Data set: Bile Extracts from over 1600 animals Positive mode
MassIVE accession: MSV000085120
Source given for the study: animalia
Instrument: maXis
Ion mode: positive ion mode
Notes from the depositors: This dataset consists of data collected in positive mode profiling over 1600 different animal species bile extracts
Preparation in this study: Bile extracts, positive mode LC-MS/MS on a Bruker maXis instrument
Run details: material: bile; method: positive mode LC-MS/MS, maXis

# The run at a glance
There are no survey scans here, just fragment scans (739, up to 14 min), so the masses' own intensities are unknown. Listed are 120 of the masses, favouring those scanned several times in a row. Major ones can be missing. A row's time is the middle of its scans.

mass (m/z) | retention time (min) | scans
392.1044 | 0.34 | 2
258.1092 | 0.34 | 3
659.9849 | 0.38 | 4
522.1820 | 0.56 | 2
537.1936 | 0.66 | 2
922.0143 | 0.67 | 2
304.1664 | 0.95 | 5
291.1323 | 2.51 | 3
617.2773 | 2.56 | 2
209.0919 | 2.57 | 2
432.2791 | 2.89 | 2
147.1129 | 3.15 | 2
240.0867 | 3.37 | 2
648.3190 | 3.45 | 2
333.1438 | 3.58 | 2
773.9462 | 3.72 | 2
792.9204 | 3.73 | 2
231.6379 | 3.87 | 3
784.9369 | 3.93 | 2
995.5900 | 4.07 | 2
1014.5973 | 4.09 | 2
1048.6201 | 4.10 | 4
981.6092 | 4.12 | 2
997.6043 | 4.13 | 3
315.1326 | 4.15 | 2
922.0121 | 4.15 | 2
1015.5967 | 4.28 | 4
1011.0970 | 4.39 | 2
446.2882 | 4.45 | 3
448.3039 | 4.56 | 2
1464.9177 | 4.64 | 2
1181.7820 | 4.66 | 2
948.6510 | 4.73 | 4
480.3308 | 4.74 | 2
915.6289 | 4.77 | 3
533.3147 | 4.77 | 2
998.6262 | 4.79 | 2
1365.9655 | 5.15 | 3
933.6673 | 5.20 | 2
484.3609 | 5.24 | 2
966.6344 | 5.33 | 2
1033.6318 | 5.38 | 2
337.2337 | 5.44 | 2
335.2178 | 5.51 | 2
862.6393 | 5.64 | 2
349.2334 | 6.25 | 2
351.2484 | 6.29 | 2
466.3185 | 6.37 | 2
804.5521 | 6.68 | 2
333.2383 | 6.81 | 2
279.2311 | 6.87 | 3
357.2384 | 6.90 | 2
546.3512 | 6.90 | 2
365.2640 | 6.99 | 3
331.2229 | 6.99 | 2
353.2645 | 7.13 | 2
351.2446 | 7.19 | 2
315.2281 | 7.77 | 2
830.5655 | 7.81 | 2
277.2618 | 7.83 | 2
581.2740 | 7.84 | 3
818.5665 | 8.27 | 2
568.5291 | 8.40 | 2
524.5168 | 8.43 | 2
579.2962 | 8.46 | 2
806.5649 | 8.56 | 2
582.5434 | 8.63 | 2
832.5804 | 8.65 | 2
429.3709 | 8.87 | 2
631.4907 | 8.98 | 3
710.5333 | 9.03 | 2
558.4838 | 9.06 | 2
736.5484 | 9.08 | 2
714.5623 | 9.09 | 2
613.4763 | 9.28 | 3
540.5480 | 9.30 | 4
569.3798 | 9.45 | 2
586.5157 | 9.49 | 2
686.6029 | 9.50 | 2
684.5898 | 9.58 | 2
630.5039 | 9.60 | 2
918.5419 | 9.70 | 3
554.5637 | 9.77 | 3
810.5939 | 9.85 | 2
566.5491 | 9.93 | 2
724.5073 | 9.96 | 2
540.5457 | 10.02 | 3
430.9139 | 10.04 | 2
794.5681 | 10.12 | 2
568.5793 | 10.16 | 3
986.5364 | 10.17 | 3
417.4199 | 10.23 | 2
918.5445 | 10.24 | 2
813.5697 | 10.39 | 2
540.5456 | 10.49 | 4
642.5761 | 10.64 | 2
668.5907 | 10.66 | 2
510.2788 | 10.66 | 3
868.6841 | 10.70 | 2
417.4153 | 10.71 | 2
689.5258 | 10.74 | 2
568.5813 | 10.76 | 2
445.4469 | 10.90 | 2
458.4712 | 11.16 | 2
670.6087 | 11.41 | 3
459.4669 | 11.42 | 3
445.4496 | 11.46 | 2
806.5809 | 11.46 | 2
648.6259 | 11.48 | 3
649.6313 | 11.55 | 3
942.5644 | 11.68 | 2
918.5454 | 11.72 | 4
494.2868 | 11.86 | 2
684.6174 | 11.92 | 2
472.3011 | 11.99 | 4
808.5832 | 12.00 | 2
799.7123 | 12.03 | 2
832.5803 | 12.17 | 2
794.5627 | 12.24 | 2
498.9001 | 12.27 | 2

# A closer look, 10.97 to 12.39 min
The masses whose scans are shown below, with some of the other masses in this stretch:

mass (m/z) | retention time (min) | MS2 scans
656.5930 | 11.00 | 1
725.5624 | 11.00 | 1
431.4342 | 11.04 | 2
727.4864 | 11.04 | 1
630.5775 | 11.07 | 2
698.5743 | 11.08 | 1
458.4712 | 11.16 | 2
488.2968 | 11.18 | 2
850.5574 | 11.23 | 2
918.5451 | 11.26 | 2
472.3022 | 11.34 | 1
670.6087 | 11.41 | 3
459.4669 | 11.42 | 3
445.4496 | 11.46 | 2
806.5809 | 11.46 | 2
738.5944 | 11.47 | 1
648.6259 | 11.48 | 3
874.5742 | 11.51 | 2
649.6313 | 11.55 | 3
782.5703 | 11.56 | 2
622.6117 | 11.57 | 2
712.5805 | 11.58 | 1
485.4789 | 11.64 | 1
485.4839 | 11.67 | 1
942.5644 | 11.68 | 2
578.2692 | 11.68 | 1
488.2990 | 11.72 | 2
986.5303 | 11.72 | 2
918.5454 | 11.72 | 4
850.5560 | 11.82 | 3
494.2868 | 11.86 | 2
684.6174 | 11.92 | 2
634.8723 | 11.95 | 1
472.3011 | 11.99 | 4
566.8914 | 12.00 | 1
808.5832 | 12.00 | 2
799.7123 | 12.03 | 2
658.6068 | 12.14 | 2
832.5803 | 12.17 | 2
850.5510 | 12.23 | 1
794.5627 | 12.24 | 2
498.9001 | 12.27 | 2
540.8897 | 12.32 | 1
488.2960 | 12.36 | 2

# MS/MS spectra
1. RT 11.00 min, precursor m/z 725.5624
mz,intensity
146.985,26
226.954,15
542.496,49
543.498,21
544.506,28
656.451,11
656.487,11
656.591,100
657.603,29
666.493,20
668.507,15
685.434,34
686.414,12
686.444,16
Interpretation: Mass differences fit C3H9N to 666.493.

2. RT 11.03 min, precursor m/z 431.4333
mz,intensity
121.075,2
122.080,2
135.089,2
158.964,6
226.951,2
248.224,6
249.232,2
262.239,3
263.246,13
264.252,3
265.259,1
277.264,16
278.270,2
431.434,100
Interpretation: Tentative composition C29H55N2+. Confidence 0.70.
Candidates for C29H54N2 [M+H]+, with the chance of each: CCCCCCCCCCCCCc1cc(CCCCCCCCCCCC)ncn1 (in silico): 9% | 4,6-didodecyl-2-methylpyrimidine, CCCCCCCCCCCCc1cc(CCCCCCCCCCCC)nc(C)n1: 6% | none of these: 85%
Peak formulas, by exact mass: 121.075: C7H9N2+ | 249.232: C16H29N2+ | 263.246: C17H31N2+ | 277.264: C18H33N2+ | 431.434: precursor

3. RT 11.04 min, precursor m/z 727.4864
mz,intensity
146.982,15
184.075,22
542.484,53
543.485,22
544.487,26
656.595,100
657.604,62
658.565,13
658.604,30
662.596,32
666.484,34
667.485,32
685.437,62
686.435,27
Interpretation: Mass differences fit C3H6 to 685.437.

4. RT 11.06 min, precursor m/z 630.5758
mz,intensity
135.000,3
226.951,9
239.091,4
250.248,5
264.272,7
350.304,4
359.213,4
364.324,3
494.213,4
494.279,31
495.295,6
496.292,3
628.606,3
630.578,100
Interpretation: Tentative composition C39H77NNaO3+. This scan alone may not settle the call.

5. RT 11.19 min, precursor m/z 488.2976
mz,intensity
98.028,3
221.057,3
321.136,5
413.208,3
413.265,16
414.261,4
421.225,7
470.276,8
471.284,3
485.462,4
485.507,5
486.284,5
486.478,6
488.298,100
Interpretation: Tentatively glycocholic acid, CC(CCC(=O)NCC(=O)O)C1CCC2C3C(O)CC4CC(O)CCC4(C)C3CC(O)C12C or a related isomer (C26H43NO6, [M+Na]+).

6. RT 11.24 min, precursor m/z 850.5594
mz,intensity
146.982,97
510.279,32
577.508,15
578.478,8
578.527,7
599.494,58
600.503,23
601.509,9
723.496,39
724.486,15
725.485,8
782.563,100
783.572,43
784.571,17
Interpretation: Tentative composition C45H82NNaO10P+. This ion alone may not settle the call. Confidence 0.52.
Peak formulas, by exact mass: 146.982: C2H5NaO4P+

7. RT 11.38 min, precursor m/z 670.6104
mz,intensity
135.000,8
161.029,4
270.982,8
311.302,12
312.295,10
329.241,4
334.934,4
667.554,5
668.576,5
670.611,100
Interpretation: Tentative composition C44H80NO3+. This scan alone may not settle the call.

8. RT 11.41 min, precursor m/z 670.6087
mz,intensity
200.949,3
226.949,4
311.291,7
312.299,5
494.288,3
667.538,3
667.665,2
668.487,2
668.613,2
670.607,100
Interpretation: Tentative composition C44H80NO3+. This scan alone may not settle the call.

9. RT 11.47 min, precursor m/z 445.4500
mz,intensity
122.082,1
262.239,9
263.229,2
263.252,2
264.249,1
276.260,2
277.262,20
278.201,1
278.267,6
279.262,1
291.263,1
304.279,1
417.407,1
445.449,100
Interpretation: Tentative composition C30H57N2+. Confidence 0.52.
Peak formulas, by exact mass: 277.262: C18H33N2+ | 445.449: precursor

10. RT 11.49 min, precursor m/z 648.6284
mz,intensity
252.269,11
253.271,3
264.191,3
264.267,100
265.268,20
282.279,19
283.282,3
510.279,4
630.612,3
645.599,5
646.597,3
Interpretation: Cer 18:1;O2/24:1, C42H81NO3, [M+H]+; ceramide by its class-specific fragments.
Peak formulas, by exact mass: 252.269: C17H34N+ | 264.267: C18H34N+ | 282.279: C18H36NO+

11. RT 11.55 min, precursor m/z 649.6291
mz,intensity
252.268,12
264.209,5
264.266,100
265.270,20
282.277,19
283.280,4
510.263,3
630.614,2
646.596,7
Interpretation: Tentatively the lipid Cer 42:2;O2 (C42H81NO3, [M+H]+). What was isolated is the M+1 isotope of that ion. Confidence 0.56.

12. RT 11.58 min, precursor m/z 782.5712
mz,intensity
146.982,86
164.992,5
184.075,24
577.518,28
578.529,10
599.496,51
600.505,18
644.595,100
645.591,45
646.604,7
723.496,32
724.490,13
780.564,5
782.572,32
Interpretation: Tentative composition C42H82NNaO8P+. Confidence 0.60.
Peak formulas, by exact mass: 146.982: C2H5NaO4P+ | 164.992: C2H7NaO5P+ | 600.505: C33H72NNaO4P+ | 644.595: C40H79NNaO3+ | 645.591: C39H82O4P+ | 723.496: C39H73NaO8P+ (loss of C3H9N) | 724.490: C38H72NNaO8P+ (loss of C4H10) | 782.572: precursor

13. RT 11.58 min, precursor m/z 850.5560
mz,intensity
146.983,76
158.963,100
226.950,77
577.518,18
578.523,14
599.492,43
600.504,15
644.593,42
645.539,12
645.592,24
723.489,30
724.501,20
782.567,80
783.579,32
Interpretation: Tentative composition C45H82NNaO10P+. This ion alone may not settle the call. Confidence 0.68.

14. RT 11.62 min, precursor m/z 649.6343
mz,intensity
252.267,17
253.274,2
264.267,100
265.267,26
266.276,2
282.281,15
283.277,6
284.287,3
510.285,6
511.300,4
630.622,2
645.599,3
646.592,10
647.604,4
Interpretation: Formula candidates: C45H81N2+ 0.40.

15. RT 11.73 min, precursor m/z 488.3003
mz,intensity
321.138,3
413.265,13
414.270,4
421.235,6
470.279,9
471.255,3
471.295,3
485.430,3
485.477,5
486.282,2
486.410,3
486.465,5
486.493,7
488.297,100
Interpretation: Tentative composition C26H43NNaO6+. This scan alone may not settle the call.

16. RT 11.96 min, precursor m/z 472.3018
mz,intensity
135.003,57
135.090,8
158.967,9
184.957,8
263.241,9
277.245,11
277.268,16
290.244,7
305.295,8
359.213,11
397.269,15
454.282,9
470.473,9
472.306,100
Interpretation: Tentative composition C26H43NNaO5+. This spectrum alone may not be enough to confirm it.

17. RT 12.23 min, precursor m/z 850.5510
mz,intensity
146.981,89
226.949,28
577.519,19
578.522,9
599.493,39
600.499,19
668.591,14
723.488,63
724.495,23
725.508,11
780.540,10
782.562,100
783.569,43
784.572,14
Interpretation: Tentative composition C45H82NNaO10P+. This ion alone may not settle the call. Confidence 0.55.
Peak formulas, by exact mass: 146.981: C2H5NaO4P+

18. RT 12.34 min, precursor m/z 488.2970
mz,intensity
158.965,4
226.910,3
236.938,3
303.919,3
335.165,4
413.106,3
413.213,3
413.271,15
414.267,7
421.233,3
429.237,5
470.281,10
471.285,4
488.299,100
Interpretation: [M+Na]+ of C26H43NO6; probably glycocholic acid, CC(CCC(=O)NCC(=O)O)C1CCC2C3C(O)CC4CC(O)CCC4(C)C3CC(O)C12C or a near isomer.

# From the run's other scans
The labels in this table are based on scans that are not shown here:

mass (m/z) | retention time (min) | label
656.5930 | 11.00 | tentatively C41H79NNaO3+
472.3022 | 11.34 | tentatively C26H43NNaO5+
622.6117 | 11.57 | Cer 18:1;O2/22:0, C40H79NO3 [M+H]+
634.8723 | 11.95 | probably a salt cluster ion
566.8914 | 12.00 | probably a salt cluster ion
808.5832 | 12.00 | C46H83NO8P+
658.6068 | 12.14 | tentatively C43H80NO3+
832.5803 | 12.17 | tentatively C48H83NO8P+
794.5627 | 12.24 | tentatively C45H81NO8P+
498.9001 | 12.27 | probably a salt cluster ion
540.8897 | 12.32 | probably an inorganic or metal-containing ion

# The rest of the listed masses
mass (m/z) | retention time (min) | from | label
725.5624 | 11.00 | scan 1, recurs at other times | unknown (perhaps background, or a peak's tail)
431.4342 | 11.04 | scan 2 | tentatively C29H55N2+
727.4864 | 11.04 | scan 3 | unknown
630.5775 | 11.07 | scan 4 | tentatively C39H77NNaO3+
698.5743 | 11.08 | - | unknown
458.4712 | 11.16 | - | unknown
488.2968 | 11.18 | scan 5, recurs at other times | tentatively glycocholic acid or an isomer, C26H43NO6 [M+Na]+ (perhaps background, or a peak's tail)
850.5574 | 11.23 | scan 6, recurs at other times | tentatively C45H82NNaO10P+ (perhaps background, or a peak's tail)
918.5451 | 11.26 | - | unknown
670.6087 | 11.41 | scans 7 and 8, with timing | tentatively C44H80NO3+, though it may just be [M+Na]+ of the molecule that gives 648.6259 (Cer 18:1;O2/24:1)
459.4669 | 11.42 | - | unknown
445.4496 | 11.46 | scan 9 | tentatively C30H57N2+
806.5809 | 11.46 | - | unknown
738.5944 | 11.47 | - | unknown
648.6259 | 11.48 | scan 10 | Cer 18:1;O2/24:1, C42H81NO3 [M+H]+
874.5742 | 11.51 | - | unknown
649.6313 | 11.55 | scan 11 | perhaps an isotope peak of C42H82NO3+
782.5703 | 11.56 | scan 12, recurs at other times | tentatively C42H82NNaO8P+ (perhaps background, or a peak's tail)
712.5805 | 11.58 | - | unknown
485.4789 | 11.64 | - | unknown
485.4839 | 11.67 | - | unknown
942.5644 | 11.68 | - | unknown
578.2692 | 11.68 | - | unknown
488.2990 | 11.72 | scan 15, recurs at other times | tentatively C26H43NNaO6+ (perhaps background, or a peak's tail)
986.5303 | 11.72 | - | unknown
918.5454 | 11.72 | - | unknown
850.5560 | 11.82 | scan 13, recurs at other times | tentatively C45H82NNaO10P+ (perhaps background, or a peak's tail)
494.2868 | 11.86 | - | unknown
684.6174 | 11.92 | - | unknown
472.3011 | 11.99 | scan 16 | tentatively C26H43NNaO5+
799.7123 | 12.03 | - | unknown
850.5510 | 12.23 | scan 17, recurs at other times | tentatively C45H82NNaO10P+ (perhaps background, or a peak's tail)
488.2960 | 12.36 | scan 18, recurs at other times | likely glycocholic acid or an isomer, C26H43NO6 [M+Na]+ (perhaps background, or a peak's tail)